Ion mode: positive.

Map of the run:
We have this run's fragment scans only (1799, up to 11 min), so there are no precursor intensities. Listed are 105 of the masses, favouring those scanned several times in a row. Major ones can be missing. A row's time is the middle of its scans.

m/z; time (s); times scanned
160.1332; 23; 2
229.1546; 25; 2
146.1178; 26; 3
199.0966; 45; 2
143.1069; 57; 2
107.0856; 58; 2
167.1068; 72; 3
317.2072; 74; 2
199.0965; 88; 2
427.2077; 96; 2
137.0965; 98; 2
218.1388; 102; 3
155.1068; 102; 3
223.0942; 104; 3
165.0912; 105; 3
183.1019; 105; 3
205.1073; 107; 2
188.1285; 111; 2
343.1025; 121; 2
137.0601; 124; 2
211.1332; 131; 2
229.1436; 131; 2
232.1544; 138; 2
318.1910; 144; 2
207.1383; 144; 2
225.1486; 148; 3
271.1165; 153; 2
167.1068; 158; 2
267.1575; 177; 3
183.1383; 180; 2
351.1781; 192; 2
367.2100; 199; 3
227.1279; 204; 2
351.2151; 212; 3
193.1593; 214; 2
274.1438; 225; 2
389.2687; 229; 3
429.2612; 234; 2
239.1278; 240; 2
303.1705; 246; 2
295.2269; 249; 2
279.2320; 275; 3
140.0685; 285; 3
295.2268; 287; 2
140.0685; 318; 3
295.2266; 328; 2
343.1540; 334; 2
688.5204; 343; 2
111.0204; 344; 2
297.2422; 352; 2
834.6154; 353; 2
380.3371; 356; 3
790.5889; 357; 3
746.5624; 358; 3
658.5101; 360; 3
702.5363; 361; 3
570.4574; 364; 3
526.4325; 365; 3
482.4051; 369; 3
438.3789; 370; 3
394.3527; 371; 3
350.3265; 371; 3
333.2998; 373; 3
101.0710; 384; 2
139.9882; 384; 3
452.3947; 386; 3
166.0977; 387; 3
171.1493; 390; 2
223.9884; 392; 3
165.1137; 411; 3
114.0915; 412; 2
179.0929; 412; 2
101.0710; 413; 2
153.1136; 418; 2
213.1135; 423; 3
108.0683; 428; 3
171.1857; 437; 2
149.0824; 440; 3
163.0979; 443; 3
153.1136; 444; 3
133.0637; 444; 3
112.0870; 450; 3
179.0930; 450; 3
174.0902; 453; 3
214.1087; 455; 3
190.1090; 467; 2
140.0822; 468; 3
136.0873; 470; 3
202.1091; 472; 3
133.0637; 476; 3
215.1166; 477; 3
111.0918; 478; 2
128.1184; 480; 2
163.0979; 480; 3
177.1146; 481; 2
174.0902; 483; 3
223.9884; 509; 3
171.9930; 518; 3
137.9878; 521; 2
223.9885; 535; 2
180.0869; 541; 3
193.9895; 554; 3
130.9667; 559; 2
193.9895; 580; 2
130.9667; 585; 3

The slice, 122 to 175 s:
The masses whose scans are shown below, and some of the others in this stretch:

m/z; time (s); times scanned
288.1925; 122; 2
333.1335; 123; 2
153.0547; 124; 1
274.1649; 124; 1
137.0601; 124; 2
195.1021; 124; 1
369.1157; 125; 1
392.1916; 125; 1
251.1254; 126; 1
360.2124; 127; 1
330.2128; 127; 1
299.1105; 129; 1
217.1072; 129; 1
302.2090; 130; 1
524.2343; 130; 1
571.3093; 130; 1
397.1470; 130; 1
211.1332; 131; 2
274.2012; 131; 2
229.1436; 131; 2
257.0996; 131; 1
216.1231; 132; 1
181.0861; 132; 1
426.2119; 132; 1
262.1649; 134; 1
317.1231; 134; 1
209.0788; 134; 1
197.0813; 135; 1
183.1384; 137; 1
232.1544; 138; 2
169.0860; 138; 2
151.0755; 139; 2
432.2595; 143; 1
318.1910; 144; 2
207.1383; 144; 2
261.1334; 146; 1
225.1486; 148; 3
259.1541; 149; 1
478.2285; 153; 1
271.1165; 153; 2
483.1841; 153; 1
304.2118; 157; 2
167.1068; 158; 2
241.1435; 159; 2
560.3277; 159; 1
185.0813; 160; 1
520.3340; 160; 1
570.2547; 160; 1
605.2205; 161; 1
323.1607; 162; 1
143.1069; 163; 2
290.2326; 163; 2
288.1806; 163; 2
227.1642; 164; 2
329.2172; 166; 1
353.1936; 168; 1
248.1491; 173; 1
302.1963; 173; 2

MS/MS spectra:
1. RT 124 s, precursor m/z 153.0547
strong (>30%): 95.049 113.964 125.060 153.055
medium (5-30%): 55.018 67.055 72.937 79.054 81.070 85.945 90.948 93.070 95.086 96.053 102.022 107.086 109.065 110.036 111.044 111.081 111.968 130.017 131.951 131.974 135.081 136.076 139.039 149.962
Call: C8H9O3+; most likely C8H8O3 as [M+H]+. No structure assigned. Estimated probability 0.73.
Structure candidates for C8H8O3 [M+H]+, most likely first:
- Vanillin, COc1cc(C=O)ccc1O, p=0.12
- Ortho-Vanillin, COc1cccc(C=O)c1O, p=0.12
- 2-Hydroxy-5-methoxybenzaldehyde, COc1ccc(O)c(C=O)c1, p=0.11
- something else, p=0.65
Assigned peaks:
- 153.055 = C8H9O3+ (precursor)
- 139.039 = C7H7O3+
- 125.060 = C7H9O2+
- 111.044 = C6H7O2+
- 110.036 = C6H6O2+•
- 109.065 = C7H9O+
- 95.049 = C6H7O+
- 81.070 = C6H9+
- 79.054 = C6H7+
- 67.055 = C5H7+
- 55.018 = C3H3O+

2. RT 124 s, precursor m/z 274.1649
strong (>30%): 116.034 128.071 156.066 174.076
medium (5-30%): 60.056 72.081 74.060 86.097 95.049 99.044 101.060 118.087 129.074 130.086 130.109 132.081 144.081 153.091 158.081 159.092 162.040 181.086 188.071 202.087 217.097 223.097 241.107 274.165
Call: Tentative composition C13H24NO5+. Estimated probability 0.69.
Assigned peaks:
- 274.165 = C13H24NO5+ (precursor)
- 181.086 = C10H13O3+
- 174.076 = C7H12NO4+
- 162.040 = C5H8NO5+
- 158.081 = C7H12NO3+
- 156.066 = C7H10NO3+
- 153.091 = C9H13O2+
- 144.081 = C10H10N+
- 132.081 = C9H10N+
- 130.086 = C6H12NO2+
- 128.071 = C6H10NO2+
- 118.087 = C5H12NO2+
- 116.034 = C4H6NO3+
- 101.060 = C5H9O2+
- 99.044 = C5H7O2+
- 95.049 = C6H7O+
- 86.097 = C5H12N+
- 74.060 = C3H8NO+
- 72.081 = C4H10N+

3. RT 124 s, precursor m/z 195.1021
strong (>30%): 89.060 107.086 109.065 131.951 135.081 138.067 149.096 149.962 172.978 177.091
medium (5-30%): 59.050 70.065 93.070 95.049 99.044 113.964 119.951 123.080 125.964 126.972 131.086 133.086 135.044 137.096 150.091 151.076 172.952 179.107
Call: Losses from the precursor: H2O to 177.091, CH2O2 to 149.096, C2H4O2 to 135.081, CH2O2 + H2O to 131.086. By mass alone: 151.076 C9H11O2+, 150.091 C9H12NO+, 149.096 C10H13O+, 138.067 C6H8N3O+, 137.096 C9H13O+, 135.081 C9H11O+, 131.086 C10H11+, 123.080 C8H11O+, 109.065 C7H9O+, 107.086 C8H11+, 99.044 C5H7O2+, 95.049 C6H7O+, 93.070 C7H9+, 89.060 C4H9O2+, 70.065 C4H8N+, 59.050 C3H7O+.

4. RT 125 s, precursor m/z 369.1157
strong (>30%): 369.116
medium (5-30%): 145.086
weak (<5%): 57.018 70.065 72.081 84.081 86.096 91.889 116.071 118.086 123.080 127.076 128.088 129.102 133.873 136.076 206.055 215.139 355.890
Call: By mass alone: 145.086 C7H13O3+, 136.076 C8H10NO+, 129.102 C6H13N2O+, 127.076 C7H11O2+, 118.086 C5H12NO2+, 116.071 C5H10NO2+, 86.096 C5H12N+, 84.081 C5H10N+, 72.081 C4H10N+, 70.065 C4H8N+. Tentative formulas, best first: C13H17N6O7+ 0.38.

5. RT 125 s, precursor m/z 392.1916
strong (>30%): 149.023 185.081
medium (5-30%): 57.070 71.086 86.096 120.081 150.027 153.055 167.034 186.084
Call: Tentative composition C17H30NO9+. Estimated probability 0.60.
Assigned peaks:
- 185.081 = C9H13O4+
- 167.034 = C8H7O4+
- 153.055 = C8H9O3+
- 149.023 = C8H5O3+
- 71.086 = C5H11+
- 57.070 = C4H9+

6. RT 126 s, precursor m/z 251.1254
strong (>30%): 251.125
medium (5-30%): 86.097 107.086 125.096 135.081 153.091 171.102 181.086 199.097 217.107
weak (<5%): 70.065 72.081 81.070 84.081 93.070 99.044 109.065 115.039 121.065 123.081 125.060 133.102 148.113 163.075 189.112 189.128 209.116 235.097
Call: Losses from the precursor: C2H2O to 209.116. By mass alone: 171.102 C9H15O3+, 153.091 C9H13O2+, 125.096 C8H13O+, 125.060 C7H9O2+, 123.081 C8H11O+, 115.039 C5H7O3+, 109.065 C7H9O+, 107.086 C8H11+, 99.044 C5H7O2+, 93.070 C7H9+, 86.097 C5H12N+, 84.081 C5H10N+, 81.070 C6H9+, 72.081 C4H10N+, 70.065 C4H8N+.

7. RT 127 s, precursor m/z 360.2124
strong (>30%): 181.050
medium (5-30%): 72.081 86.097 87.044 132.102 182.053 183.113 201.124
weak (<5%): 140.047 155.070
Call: C16H30N3O6+; most likely C16H29N3O6 as [M+H]+. No structure assigned. Estimated probability 0.87.
Structure candidates for C16H29N3O6 [M+H]+, most likely first:
- Glu-Val-Leu, CC(C)CC(NC(=O)C(NC(=O)C(N)CCC(=O)O)C(C)C)C(=O)O, p=0.09
- Glu-Val-Ile, CCC(C)C(NC(=O)C(NC(=O)C(N)CCC(=O)O)C(C)C)C(=O)O, p=0.03
- something else, p=0.88
Assigned peaks:
- 201.124 = C9H17N2O3+
- 183.113 = C9H15N2O2+
- 181.050 = C9H9O4+
- 155.070 = C8H11O3+
- 132.102 = C6H14NO2+
- 87.044 = C4H7O2+
- 86.097 = C5H12N+
- 72.081 = C4H10N+

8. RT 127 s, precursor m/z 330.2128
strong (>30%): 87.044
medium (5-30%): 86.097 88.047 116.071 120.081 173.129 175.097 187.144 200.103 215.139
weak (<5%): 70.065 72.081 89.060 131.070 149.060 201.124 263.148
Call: Tentative composition C14H28N5O4+. This spectrum alone may not be enough to confirm it. Estimated probability 0.57.
Assigned peaks:
- 215.139 = C10H19N2O3+
- 201.124 = C9H17N2O3+
- 200.103 = C8H14N3O3+
- 187.144 = C9H19N2O2+
- 175.097 = C8H15O4+
- 173.129 = C8H17N2O2+
- 149.060 = C9H9O2+
- 131.070 = C6H11O3+
- 120.081 = C8H10N+
- 116.071 = C5H10NO2+
- 87.044 = C4H7O2+
- 86.097 = C5H12N+
- 72.081 = C4H10N+
- 70.065 = C4H8N+

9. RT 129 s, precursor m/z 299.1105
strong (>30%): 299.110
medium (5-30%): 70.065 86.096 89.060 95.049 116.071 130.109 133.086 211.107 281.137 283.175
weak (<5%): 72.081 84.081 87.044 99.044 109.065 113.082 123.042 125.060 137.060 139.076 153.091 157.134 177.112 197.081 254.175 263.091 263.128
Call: By mass alone: 139.076 C8H11O2+, 137.060 C8H9O2+, 133.086 C6H13O3+, 125.060 C7H9O2+, 116.071 C5H10NO2+, 113.082 C4H9N4+, 109.065 C7H9O+, 99.044 C5H7O2+, 95.049 C6H7O+, 89.060 C4H9O2+, 87.044 C4H7O2+, 86.096 C5H12N+, 84.081 C5H10N+, 72.081 C4H10N+, 70.065 C4H8N+. Tentative formulas, best first: C10H15N6O5+ 0.33.

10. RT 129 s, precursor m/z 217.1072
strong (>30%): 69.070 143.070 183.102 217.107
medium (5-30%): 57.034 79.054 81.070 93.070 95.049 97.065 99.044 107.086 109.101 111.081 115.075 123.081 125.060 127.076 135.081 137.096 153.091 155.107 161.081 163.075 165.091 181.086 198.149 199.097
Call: Ion formula C10H17O5+; adduct and structure open. Estimated probability 0.97.
Assigned peaks:
- 217.107 = C10H17O5+ (precursor)
- 199.097 = C10H15O4+
- 181.086 = C10H13O3+
- 163.075 = C10H11O2+
- 161.081 = C7H13O4+
- 155.107 = C9H15O2+
- 153.091 = C9H13O2+
- 143.070 = C7H11O3+
- 137.096 = C9H13O+
- 135.081 = C9H11O+
- 127.076 = C7H11O2+
- 125.060 = C7H9O2+
- 123.081 = C8H11O+
- 115.075 = C6H11O2+
- 111.081 = C7H11O+
- 109.101 = C8H13+
- 107.086 = C8H11+
- 99.044 = C5H7O2+
- 97.065 = C6H9O+
- 95.049 = C6H7O+
- 93.070 = C7H9+
- 81.070 = C6H9+
- 79.054 = C6H7+
- 69.070 = C5H9+
- 57.034 = C3H5O+

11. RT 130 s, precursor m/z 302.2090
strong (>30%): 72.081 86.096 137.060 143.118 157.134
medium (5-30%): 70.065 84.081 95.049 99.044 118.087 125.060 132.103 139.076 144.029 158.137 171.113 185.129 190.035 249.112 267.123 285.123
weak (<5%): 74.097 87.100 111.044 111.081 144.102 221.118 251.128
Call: By mass alone: 171.113 C8H15N2O2+, 157.134 C8H17N2O+, 144.029 C5H6NO4+, 143.118 C7H15N2O+, 139.076 C8H11O2+, 137.060 C8H9O2+, 132.103 C6H14NO2+, 125.060 C7H9O2+, 118.087 C5H12NO2+, 99.044 C5H7O2+, 95.049 C6H7O+, 86.096 C5H12N+, 84.081 C5H10N+, 72.081 C4H10N+, 70.065 C4H8N+.

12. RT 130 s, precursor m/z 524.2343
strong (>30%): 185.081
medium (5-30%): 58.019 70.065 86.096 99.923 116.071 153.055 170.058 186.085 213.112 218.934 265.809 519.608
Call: C22H38NO13+; most likely C22H34O13 as [M+NH4]+. No structure assigned. Estimated probability 0.92. Likely class: Organooxygen compounds. This scan alone may not settle the call.
Assigned peaks:
- 213.112 = C11H17O4+
- 185.081 = C9H13O4+
- 170.058 = C8H10O4+•
- 153.055 = C8H9O3+

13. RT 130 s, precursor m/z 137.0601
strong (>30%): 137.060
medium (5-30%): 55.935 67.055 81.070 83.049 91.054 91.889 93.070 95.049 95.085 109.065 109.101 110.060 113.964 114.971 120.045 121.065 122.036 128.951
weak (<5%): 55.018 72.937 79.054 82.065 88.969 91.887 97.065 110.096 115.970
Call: Ion formula C8H9O2+; adduct and structure open.

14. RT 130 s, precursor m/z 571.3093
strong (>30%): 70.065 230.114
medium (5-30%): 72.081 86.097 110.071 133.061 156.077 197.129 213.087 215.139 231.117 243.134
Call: By mass alone: 156.077 C6H10N3O2+, 110.071 C5H8N3+, 86.097 C5H12N+, 72.081 C4H10N+, 70.065 C4H8N+. Tentative formulas, best first: C25H43N6O9+ 0.25.

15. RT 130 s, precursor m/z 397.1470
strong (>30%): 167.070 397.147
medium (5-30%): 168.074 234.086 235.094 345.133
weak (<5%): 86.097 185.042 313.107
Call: Tentatively Dihydrosyringin, COc1cc(CCCO)cc(OC)c1OC1OC(CO)C(O)C(O)C1O or a related isomer (C17H26O9, [M+Na]+). Estimated probability 0.51.
Structure candidates for C17H26O9 [M+Na]+, most likely first:
- Dihydrosyringin, COc1cc(CCCO)cc(OC)c1OC1OC(CO)C(O)C(O)C1O, p=0.41
- something else, p=0.59
Assigned peaks:
- 397.147 = C17H26NaO9+ (precursor)
- 235.094 = C11H16NaO4+
- 234.086 = C11H15NaO4+•
- 185.042 = C6H10NaO5+
- 167.070 = C9H11O3+

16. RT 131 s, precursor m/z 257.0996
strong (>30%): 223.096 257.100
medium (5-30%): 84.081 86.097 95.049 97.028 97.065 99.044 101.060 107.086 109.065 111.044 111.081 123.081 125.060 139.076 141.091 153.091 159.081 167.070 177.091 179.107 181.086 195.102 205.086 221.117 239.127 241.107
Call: By mass alone: 141.091 C8H13O2+, 111.081 C7H11O+, 107.086 C8H11+, 101.060 C5H9O2+, 99.044 C5H7O2+, 97.065 C6H9O+, 95.049 C6H7O+, 86.097 C5H12N+, 84.081 C5H10N+.

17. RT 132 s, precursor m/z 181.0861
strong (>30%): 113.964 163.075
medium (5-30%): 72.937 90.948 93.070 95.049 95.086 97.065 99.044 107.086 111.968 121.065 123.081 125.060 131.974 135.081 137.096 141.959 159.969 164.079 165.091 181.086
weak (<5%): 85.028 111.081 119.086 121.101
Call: Ion formula C10H13O3+; adduct and structure open. Some main peaks are unassigned, so the spectrum may be mixed.

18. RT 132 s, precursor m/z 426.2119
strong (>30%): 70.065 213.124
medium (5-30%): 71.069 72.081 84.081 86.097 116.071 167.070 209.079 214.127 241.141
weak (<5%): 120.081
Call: Ion formula C21H32NO8+; adduct and structure open. This scan alone may not settle the call. Estimated probability 0.97.
Assigned peaks:
- 167.070 = C9H11O3+

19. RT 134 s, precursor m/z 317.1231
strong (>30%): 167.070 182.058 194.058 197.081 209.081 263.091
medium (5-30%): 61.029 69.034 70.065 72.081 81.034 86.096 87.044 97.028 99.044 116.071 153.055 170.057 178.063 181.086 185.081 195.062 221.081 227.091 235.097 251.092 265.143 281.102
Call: Losses from the precursor: 2 H2O to 281.102, 3 H2O to 263.091, C5H8O4 to 185.081. By mass alone: 167.070 C9H11O3+, 153.055 C8H9O3+, 116.071 C5H10NO2+, 99.044 C5H7O2+, 97.028 C5H5O2+, 87.044 C4H7O2+, 86.096 C5H12N+, 81.034 C5H5O+, 72.081 C4H10N+, 70.065 C4H8N+, 69.034 C4H5O+, 61.029 C2H5O2+.

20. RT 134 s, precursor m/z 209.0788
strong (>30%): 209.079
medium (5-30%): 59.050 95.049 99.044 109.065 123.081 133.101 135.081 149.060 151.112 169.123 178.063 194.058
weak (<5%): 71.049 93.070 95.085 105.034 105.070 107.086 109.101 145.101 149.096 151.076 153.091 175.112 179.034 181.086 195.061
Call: By mass alone: 153.091 C9H13O2+, 123.081 C8H11O+, 109.101 C8H13+, 109.065 C7H9O+, 107.086 C8H11+, 99.044 C5H7O2+, 95.085 C7H11+, 95.049 C6H7O+, 93.070 C7H9+, 71.049 C4H7O+, 59.050 C3H7O+.

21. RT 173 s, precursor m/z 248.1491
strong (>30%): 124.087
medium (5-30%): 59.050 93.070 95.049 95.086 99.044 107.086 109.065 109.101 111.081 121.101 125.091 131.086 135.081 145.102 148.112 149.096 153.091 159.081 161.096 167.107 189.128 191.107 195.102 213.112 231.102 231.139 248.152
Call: C11H22NO5+; most likely C11H18O5 as [M+NH4]+. No structure assigned. This scan alone may not settle the call. Estimated probability 0.85.
Assigned peaks:
- 248.152 = C11H22NO5+ (precursor)
- 213.112 = C11H17O4+
- 195.102 = C11H15O3+
- 167.107 = C10H15O2+
- 159.081 = C11H11O+
- 153.091 = C9H13O2+
- 149.096 = C10H13O+
- 135.081 = C9H11O+
- 131.086 = C10H11+
- 121.101 = C9H13+
- 111.081 = C7H11O+
- 109.101 = C8H13+
- 109.065 = C7H9O+
- 107.086 = C8H11+
- 99.044 = C5H7O2+
- 95.086 = C7H11+
- 95.049 = C6H7O+
- 93.070 = C7H9+
- 59.050 = C3H7O+

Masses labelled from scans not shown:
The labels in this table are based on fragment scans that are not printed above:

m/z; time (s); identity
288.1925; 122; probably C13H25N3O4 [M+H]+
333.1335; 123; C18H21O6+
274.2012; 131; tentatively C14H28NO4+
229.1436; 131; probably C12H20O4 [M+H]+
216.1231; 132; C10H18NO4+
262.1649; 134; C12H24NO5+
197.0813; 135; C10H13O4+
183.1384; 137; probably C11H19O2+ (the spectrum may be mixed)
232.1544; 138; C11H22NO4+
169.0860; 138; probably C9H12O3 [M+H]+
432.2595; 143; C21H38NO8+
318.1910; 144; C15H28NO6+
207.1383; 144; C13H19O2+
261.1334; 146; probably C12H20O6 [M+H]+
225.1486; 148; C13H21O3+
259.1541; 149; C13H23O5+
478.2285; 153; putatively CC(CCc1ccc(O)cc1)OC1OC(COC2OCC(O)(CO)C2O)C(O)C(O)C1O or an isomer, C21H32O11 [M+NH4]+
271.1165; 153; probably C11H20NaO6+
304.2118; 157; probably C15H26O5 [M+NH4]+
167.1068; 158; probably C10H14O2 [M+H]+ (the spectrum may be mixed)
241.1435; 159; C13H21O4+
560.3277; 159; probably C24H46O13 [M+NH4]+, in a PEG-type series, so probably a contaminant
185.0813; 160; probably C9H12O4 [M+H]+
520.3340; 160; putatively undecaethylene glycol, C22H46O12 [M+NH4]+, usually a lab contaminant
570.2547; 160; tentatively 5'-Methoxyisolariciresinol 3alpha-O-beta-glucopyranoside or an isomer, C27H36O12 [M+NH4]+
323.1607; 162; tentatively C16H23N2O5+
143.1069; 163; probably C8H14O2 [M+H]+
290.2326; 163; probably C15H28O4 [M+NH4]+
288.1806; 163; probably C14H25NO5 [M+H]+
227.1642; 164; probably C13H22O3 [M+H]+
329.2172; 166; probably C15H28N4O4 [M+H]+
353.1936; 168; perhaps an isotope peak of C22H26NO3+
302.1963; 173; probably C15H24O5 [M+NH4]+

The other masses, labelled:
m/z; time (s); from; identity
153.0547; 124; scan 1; probably C8H8O3 [M+H]+
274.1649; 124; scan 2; tentatively C13H24NO5+
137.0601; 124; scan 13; probably C8H9O2+
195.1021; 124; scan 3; unknown
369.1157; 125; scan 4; unknown
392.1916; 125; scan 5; tentatively C17H30NO9+
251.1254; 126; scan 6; unknown
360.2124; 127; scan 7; probably C16H29N3O6 [M+H]+
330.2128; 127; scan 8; tentatively C14H28N5O4+
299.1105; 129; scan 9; unknown
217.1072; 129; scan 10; C10H17O5+
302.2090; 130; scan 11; unknown
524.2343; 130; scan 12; probably C22H34O13 [M+NH4]+
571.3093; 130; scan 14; unknown
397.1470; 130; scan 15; tentatively Dihydrosyringin or an isomer, C17H26O9 [M+Na]+
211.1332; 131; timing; probably [M+H-H2O]+ of the molecule that gives 229.1436 (C12H20O4)
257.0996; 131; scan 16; unknown
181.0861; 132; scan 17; probably C10H13O3+ (the spectrum may be mixed)
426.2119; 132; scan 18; probably C21H32NO8+
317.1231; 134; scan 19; unknown
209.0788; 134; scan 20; unknown
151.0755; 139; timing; probably [M+H-H2O]+ of the molecule that gives 169.0860 (C9H12O3)
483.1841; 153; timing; probably [M+Na]+ of the molecule that gives 478.2285 (C21H32O11)
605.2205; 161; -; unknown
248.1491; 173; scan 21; probably C11H18O5 [M+NH4]+

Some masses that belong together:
- At 131 s, 2 masses probably come from one molecule, C12H20O4: 229.1436 [M+H]+ and 211.1332 [M+H-H2O]+.
- At 138 s, 2 masses probably come from one molecule, C9H12O3: 169.0860 [M+H]+ and 151.0755 [M+H-H2O]+.
- At 153 s, 2 masses probably come from one molecule, putatively CC(CCc1ccc(O)cc1)OC1OC(COC2OCC(O)(CO)C2O)C(O)C(O)C1O or an isomer (C21H32O11): 478.2285 [M+NH4]+ and 483.1841 [M+Na]+.